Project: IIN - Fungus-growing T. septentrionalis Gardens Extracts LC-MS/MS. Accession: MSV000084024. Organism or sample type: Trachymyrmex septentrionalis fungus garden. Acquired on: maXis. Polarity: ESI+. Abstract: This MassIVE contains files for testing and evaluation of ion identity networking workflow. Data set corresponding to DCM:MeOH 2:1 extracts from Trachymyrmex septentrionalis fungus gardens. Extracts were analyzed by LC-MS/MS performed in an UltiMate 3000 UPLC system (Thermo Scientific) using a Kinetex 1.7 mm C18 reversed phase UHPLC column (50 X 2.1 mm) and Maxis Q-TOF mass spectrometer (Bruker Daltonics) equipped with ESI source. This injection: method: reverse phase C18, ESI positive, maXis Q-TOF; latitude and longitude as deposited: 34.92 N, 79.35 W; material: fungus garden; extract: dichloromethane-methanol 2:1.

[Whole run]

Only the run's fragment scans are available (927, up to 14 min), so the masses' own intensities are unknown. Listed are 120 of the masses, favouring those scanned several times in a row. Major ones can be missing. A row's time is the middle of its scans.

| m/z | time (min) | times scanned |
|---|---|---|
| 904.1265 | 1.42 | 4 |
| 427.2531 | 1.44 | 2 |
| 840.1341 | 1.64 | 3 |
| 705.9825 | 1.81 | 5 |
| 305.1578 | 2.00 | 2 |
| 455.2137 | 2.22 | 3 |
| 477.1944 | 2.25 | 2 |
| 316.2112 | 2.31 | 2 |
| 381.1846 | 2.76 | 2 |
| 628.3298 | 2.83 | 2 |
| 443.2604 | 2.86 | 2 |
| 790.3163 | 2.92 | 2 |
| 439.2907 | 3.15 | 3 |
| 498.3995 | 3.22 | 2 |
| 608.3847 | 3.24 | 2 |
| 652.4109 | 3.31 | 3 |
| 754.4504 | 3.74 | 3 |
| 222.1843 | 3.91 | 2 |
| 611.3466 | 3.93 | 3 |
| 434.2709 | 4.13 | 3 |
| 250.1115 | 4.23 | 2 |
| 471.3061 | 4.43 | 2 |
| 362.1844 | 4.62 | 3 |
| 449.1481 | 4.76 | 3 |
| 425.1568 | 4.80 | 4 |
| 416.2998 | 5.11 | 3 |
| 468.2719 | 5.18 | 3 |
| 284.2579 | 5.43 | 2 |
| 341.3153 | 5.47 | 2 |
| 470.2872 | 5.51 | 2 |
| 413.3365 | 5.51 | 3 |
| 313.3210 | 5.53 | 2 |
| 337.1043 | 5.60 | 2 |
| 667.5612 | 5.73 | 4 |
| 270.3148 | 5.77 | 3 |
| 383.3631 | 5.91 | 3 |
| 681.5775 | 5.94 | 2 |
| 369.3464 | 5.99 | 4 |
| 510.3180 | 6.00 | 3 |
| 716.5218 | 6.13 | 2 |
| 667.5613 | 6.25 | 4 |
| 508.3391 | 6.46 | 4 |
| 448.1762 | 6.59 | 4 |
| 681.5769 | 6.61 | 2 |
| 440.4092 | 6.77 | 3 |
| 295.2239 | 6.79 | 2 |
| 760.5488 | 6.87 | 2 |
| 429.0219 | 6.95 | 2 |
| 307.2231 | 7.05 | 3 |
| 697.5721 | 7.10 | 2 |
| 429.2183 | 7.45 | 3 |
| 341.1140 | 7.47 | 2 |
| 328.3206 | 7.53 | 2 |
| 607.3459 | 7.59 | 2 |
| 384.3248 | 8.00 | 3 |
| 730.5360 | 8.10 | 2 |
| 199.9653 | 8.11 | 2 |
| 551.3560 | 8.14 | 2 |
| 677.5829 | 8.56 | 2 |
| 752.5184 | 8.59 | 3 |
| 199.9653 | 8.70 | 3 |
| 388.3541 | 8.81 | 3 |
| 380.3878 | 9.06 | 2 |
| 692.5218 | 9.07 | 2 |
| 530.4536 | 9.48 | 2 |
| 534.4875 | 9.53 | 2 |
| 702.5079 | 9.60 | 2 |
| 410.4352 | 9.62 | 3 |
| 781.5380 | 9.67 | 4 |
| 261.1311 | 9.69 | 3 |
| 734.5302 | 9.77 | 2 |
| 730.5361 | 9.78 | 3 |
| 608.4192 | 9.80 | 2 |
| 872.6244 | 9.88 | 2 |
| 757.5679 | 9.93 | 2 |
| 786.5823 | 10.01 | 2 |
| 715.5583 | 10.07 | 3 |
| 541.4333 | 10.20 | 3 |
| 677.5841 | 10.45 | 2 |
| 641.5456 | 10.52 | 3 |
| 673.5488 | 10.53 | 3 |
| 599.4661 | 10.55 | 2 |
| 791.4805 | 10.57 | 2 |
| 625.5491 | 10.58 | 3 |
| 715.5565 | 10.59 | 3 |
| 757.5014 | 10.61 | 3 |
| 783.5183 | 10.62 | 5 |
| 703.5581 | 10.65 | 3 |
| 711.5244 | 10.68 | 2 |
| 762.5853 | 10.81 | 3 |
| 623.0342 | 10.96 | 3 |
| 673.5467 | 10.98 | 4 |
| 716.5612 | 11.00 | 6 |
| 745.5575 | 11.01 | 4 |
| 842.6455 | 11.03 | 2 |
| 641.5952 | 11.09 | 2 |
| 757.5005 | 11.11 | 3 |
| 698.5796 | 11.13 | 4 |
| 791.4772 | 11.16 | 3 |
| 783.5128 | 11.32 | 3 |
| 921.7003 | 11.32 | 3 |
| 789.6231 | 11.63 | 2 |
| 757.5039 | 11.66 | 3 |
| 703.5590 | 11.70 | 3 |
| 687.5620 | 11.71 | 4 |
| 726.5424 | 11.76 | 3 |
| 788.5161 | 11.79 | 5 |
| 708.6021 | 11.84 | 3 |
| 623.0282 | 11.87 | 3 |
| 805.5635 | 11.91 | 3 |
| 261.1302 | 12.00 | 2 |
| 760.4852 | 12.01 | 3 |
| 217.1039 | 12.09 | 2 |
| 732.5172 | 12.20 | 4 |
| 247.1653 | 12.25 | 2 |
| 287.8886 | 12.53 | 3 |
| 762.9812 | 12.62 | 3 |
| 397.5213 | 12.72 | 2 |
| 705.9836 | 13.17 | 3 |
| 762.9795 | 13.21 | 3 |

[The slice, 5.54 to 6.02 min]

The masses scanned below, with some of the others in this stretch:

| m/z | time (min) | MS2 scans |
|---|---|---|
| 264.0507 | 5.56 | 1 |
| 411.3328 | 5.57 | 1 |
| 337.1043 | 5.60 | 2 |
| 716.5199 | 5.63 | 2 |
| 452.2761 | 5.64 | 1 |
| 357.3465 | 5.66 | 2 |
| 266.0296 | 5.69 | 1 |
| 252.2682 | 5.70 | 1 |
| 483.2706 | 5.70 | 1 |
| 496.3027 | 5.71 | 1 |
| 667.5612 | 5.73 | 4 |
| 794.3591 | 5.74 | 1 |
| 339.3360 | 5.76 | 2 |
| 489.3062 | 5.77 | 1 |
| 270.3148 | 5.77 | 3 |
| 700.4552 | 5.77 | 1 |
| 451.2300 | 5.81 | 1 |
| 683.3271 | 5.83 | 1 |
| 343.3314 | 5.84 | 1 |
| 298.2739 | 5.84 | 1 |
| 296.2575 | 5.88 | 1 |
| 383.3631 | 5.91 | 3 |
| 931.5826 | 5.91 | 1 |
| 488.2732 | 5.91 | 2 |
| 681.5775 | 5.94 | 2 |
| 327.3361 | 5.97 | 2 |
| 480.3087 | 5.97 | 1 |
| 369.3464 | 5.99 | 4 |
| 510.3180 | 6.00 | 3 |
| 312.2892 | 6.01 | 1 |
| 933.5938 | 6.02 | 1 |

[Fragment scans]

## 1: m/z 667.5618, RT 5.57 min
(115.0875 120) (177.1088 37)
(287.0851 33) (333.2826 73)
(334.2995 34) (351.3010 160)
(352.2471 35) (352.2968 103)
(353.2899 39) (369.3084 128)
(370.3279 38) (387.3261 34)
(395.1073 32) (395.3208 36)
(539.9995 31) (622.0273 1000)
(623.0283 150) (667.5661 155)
Ion formula probably C39H75N2O6+. This scan alone may not settle the call. Much of the strong signal is not assigned to this ion.

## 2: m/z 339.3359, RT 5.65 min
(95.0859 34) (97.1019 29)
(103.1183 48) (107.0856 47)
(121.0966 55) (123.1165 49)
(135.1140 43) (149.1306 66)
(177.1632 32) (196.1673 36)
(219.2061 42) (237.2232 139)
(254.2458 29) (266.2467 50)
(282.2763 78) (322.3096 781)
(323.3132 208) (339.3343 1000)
Likely formula C21H42N2O ([M+H]+, ion C21H43N2O+). Estimated probability 0.88.
Assigned peaks: 95.0859 C7H11+ | 107.0856 C8H11+ | 123.1165 C9H15+ | 177.1632 C13H21+ | 266.2467 C17H32NO+ loss of C4H11N | 322.3096 C21H40NO+ loss of NH3 | 339.3343 precursor

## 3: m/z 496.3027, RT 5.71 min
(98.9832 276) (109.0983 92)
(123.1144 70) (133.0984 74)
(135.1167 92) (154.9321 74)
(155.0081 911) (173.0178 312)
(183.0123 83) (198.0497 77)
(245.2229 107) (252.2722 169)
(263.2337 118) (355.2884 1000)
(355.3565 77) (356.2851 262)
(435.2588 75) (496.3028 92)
Ion formula probably C23H47NO8P+. This ion alone may not settle the call. Much of the strong signal is not assigned to this ion.

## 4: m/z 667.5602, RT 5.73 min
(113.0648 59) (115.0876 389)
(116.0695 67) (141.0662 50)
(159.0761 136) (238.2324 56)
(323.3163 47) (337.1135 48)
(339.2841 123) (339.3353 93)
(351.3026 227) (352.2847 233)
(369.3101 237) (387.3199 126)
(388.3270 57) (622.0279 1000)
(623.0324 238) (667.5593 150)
Ion formula probably C39H75N2O6+. This scan alone may not settle the call.

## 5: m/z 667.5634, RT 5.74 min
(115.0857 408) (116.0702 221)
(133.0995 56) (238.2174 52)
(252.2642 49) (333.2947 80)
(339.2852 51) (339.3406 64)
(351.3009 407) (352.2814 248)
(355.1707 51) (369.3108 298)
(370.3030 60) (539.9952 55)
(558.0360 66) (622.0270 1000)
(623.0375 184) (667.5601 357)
Likely formula C39H74N2O6 ([M+H]+, ion C39H75N2O6+). Estimated probability 0.78. Likely class: Carboxylic acids and derivatives. This scan alone may not settle the call.
Assigned peaks: 115.0857 C5H11N2O+ | 116.0702 C5H10NO2+ | 238.2174 C15H28NO+ | 351.3009 C21H39N2O2+ | 352.2814 C21H38NO3+ | 369.3108 C21H41N2O3+ | 667.5601 precursor

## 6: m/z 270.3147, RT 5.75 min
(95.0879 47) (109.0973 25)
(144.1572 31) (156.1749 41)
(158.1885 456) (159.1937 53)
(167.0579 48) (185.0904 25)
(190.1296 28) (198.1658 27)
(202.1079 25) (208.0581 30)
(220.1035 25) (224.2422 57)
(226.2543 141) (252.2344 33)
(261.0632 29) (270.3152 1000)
Composition C18H40N+; not identified further.

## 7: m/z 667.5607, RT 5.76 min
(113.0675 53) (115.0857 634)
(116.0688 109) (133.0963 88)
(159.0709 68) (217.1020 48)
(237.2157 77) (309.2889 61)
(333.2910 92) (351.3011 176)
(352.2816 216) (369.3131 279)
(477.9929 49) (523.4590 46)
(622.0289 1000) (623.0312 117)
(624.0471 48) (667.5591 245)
Likely formula C39H74N2O6 ([M+H]+, ion C39H75N2O6+). Estimated probability 0.79. Likely class: Carboxylic acids and derivatives.
Assigned peaks: 115.0857 C5H11N2O+ | 133.0963 C5H13N2O2+ | 217.1020 C17H13+ | 309.2889 C19H37N2O+ | 333.2910 C21H37N2O+ | 351.3011 C21H39N2O2+ | 352.2816 C21H38NO3+ | 369.3131 C21H41N2O3+ | 667.5591 precursor

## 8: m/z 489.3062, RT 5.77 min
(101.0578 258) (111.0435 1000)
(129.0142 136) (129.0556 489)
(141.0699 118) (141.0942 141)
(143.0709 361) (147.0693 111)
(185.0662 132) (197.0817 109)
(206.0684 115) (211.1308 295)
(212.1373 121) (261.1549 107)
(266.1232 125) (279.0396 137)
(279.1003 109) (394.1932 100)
Ion formula probably C25H45O9+. Estimated probability 0.58.
Assigned peaks: 111.0435 C6H7O2+ | 129.0556 C6H9O3+ | 141.0699 C11H9+ | 143.0709 C7H11O3+ | 185.0662 C5H13O7+ | 197.0817 C10H13O4+

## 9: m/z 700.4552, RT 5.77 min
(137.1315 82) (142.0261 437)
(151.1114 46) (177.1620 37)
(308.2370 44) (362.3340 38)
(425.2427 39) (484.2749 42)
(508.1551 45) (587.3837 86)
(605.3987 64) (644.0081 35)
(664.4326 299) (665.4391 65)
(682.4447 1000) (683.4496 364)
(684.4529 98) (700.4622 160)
Neutral losses: H2O to 682.4447, 2 H2O to 664.4326. No confident formula. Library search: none.

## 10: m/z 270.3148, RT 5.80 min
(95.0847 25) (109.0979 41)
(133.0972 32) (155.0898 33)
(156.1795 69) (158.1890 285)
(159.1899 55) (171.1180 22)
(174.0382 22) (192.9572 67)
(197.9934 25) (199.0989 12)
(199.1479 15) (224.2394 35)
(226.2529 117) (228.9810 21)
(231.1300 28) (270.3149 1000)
Composition C18H40N+; not identified further. Estimated probability 0.92. Likely class: Organonitrogen compounds.
Assigned peaks: 158.1890 C10H24N+ loss of C8H16 | 226.2529 C15H32N+ loss of C3H8 | 270.3149 precursor

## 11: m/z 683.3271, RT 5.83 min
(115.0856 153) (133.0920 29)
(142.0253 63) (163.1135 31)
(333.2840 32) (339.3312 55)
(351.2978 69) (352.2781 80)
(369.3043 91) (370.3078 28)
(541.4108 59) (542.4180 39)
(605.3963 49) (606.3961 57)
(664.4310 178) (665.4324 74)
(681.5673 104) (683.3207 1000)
Fragments with one fitting formula: 115.0856 C5H11N2O+. No confident formula. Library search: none.

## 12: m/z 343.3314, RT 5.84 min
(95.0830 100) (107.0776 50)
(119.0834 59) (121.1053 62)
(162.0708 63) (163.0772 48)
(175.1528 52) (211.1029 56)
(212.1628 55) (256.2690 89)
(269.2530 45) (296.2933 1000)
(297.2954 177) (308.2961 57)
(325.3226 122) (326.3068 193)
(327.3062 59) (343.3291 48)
Likely formula C20H42N2O2 ([M+H]+, ion C20H43N2O2+). Estimated probability 0.80.
Assigned peaks: 296.2933 C19H38NO+ loss of CH5NO | 308.2961 C20H38NO+ loss of H2O + NH3 | 325.3226 C20H41N2O+ loss of H2O | 326.3068 C20H40NO2+ loss of NH3 | 343.3291 precursor

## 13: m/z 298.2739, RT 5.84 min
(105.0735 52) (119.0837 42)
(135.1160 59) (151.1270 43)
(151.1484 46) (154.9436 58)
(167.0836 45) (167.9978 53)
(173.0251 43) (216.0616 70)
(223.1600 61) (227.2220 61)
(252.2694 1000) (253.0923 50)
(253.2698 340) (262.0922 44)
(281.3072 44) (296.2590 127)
Likely formula C18H35NO2 ([M+H]+, ion C18H36NO2+). Estimated probability 0.79.
Assigned peaks: 135.1160 C10H15+ | 151.1484 C11H19+ loss of C7H17NO2 | 252.2694 C17H34N+ loss of CH2O2

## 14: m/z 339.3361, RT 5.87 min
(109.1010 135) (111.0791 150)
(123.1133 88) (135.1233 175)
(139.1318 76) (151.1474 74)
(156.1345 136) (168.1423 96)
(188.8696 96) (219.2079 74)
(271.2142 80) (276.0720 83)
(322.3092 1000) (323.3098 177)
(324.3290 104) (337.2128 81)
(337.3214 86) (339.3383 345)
Likely the lipid FA 17:1 amide of putrescine (C21H42N2O, [M+H]+). Estimated probability 0.75.
Assigned peaks: 109.1010 C8H13+ | 111.0791 C7H11O+ | 151.1474 C11H19+ loss of C10H24N2O | 322.3092 C21H40NO+ loss of NH3 | 339.3383 precursor

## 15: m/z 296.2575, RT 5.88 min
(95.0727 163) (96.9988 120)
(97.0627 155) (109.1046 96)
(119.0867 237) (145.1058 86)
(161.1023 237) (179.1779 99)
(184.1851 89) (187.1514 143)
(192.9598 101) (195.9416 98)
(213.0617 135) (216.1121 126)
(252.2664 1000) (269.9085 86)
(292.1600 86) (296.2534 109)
Ion formula probably C18H34NO2+. Estimated probability 0.79.
Assigned peaks: 119.0867 C9H11+ | 179.1779 C13H23+ loss of C5H11NO2 | 252.2664 C17H34N+ loss of CO2

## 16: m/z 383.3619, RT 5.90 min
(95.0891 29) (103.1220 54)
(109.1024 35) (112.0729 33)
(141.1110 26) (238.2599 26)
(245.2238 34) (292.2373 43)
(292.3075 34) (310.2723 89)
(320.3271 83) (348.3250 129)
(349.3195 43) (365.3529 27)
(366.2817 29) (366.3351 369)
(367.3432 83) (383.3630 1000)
Composition C23H47N2O2+; not identified further. Estimated probability 0.96.
Assigned peaks: 103.1220 C5H15N2+ | 109.1024 C8H13+ | 245.2238 C13H29N2O2+ loss of C10H18 | 310.2723 C19H36NO2+ loss of C4H11N | 348.3250 C23H42NO+ loss of H2O + NH3 | 349.3195 C22H41N2O+ | 365.3529 C23H45N2O+ loss of H2O | 366.3351 C23H44NO2+ loss of NH3 | 383.3630 precursor

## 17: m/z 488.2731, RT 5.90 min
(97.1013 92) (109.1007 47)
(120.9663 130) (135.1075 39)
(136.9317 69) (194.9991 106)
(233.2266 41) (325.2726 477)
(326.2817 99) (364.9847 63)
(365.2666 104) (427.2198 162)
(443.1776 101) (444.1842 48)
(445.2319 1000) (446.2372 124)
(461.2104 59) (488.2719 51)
Likely formula C22H44NO7P ([M+Na]+, ion C22H44NNaO7P+). Estimated probability 0.95. Likely class: Glycerophospholipids.
Assigned peaks: 97.1013 C7H13+ | 109.1007 C8H13+ | 233.2266 C17H29+ | 365.2666 C20H38NaO4+ loss of C2H6NO3P | 427.2198 C20H37NaO6P+ loss of C2H7NO | 445.2319 C20H39NaO7P+ loss of C2H5N | 488.2719 precursor

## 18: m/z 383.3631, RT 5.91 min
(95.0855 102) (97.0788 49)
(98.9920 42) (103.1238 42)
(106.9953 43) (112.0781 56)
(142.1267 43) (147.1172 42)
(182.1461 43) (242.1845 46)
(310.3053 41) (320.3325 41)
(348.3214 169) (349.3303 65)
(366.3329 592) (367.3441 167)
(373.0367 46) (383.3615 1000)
Ion formula probably C23H47N2O2+.

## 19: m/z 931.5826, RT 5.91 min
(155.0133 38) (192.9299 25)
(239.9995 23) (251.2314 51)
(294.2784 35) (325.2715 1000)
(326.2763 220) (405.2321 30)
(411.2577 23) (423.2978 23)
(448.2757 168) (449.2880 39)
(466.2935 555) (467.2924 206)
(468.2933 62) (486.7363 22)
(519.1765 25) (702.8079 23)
Appears at about the same time as scan 17, and together they fit one molecule, C22H44NO7P, as [M+Na]+ there and [2M+H]+ here. The ion is then C44H89N2O14P2+.
Assigned peaks: 325.2715 C20H37O3+

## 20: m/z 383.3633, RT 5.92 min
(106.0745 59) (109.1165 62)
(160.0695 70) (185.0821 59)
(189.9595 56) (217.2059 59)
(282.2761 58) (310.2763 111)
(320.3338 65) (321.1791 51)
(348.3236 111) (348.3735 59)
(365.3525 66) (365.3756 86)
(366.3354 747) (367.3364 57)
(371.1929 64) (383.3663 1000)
Ion formula probably C23H47N2O2+. Estimated probability 0.84.
Assigned peaks: 310.2763 C19H36NO2+ loss of C4H11N | 348.3236 C23H42NO+ loss of H2O + NH3 | 365.3525 C23H45N2O+ loss of H2O | 366.3354 C23H44NO2+ loss of NH3 | 383.3663 precursor

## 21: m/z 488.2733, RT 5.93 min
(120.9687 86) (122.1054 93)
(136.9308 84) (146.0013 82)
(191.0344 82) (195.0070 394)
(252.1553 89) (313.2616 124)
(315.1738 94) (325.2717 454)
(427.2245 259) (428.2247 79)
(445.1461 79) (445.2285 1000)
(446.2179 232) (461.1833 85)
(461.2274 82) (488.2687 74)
Likely the lipid LPE 17:1 (C22H44NO7P, [M+Na]+). Estimated probability 0.74.
Assigned peaks: 120.9687 C2H2O4P+ | 146.0013 C4H5NO3P+ | 191.0344 C10H7O4+ | 252.1553 C12H23NNaO3+ | 315.1738 C16H28O4P+ | 427.2245 C20H37NaO6P+ loss of C2H7NO | 445.2285 C20H39NaO7P+ loss of C2H5N | 488.2687 precursor

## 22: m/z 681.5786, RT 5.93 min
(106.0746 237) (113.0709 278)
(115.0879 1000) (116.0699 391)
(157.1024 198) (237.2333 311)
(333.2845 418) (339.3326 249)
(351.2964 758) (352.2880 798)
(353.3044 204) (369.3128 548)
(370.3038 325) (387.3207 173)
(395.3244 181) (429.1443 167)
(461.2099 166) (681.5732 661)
Ion formula probably C40H77N2O6+. Estimated probability 0.58.
Structure candidates for C40H76N2O6 [M+H]+, most likely first: CCCCCCCCCCCCCC(CC(=O)NC(CCCN)C(=O)O)OC(=O)C(O)CCCCCCCCC1CC1CCCCCC 38% | CCCCCCCCCCCCCC(CC(=O)NC(CCCN)C(=O)O)OC(=O)CC(O)CCCCCCCC1CC1CCCCCC 11% | something else 51%
Assigned peaks: 113.0709 C5H9N2O+ | 115.0879 C5H11N2O+ | 116.0699 C5H10NO2+ | 157.1024 C12H13+ | 237.2333 C15H29N2+ | 353.3044 C22H41O3+ | 387.3207 C21H43N2O4+ | 395.3244 C23H43N2O3+ | 681.5732 precursor

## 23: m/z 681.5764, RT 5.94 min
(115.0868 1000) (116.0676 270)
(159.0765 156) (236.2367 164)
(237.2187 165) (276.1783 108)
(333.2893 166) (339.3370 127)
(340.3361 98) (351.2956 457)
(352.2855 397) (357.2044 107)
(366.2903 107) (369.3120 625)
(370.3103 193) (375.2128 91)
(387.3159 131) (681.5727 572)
Likely formula C40H76N2O6 ([M+H]+, ion C40H77N2O6+). Estimated probability 0.80.
Structure candidates for C40H76N2O6 [M+H]+, most likely first: CCCCCCCCCCCCCC(CC(=O)NC(CCCN)C(=O)O)OC(=O)C(O)CCCCCCCCC1CC1CCCCCC 38% | CCCCCCCCCCCCCC(CC(=O)NC(CCCN)C(=O)O)OC(=O)CC(O)CCCCCCCC1CC1CCCCCC 22% | something else 40%
Assigned peaks: 115.0868 C5H11N2O+ | 159.0765 C6H11N2O3+ | 236.2367 C16H30N+ | 276.1783 C13H26NO5+ | 333.2893 C21H37N2O+ | 339.3370 C21H43N2O+ | 352.2855 C21H38NO3+ | 370.3103 C25H40NO+ | 681.5727 precursor

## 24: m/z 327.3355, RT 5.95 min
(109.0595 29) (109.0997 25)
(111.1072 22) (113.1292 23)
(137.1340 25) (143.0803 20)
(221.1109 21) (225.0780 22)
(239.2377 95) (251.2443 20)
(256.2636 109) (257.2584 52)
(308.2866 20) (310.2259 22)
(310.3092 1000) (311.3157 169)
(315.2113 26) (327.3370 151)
Likely formula C20H42N2O ([M+H]+, ion C20H43N2O+). Estimated probability 0.95. Likely class: Fatty Acyls.
Assigned peaks: 239.2377 C16H31O+ loss of C4H12N2 | 256.2636 C16H34NO+ loss of C4H9N | 257.2584 C15H33N2O+ loss of C5H10 | 310.3092 C20H40NO+ loss of NH3 | 327.3370 precursor

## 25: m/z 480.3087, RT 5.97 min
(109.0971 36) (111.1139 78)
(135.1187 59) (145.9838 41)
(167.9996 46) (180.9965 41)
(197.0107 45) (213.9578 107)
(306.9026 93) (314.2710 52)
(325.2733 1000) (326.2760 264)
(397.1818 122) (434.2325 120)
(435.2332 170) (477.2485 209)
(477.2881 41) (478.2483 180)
Ion formula probably C23H47NO7P+.

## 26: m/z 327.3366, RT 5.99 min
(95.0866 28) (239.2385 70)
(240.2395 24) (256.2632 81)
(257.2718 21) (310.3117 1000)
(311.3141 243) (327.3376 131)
Composition C20H43N2O+; not identified further. Estimated probability 1.00. Likely class: Fatty Acyls.
Assigned peaks: 239.2385 C16H31O+ loss of C4H12N2 | 256.2632 C16H34NO+ loss of C4H9N | 310.3117 C20H40NO+ loss of NH3 | 327.3376 precursor

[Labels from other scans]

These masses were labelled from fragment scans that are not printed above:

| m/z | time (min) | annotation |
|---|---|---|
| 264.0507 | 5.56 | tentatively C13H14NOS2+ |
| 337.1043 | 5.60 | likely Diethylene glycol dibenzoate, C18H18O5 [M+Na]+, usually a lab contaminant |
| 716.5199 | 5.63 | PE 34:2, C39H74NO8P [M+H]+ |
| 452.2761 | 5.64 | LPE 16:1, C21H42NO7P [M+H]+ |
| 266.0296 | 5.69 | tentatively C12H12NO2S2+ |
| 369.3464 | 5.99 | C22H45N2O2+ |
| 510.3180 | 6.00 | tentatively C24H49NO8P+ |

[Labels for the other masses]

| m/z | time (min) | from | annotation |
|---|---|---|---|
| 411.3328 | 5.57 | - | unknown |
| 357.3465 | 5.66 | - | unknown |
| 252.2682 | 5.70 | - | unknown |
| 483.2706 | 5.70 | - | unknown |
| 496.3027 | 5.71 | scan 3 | tentatively C23H47NO8P+ (the spectrum may be mixed) |
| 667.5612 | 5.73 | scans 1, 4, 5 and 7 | probably C39H74N2O6 [M+H]+ |
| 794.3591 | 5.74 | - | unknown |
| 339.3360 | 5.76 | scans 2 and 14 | likely FA 17:1 amide of putrescine, C21H42N2O [M+H]+ |
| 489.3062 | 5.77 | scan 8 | tentatively C25H45O9+ |
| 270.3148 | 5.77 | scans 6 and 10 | probably C18H40N+ |
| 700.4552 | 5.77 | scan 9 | unknown |
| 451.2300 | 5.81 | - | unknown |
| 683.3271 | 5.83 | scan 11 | unknown |
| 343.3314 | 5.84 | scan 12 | probably C20H42N2O2 [M+H]+ |
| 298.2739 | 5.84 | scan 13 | probably C18H35NO2 [M+H]+ |
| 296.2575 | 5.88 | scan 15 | tentatively C18H34NO2+ |
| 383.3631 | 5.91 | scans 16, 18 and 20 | C23H47N2O2+ |
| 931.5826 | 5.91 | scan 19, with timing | probably [2M+H]+ of the molecule that gives 488.2732 (likely LPE 17:1), often an added standard |
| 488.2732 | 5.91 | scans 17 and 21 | likely LPE 17:1, C22H44NO7P [M+Na]+, often an added standard |
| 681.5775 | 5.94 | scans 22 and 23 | probably C40H76N2O6 [M+H]+ |
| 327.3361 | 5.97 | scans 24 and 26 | probably C20H42N2O [M+H]+ |
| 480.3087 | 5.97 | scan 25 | tentatively C23H47NO7P+ |
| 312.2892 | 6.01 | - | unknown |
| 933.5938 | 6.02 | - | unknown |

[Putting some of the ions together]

- At 5.91 min, 2 masses probably come from one molecule, likely LPE 17:1 (C22H44NO7P), often an added standard: 488.2732 [M+Na]+ and 931.5826 [2M+H]+.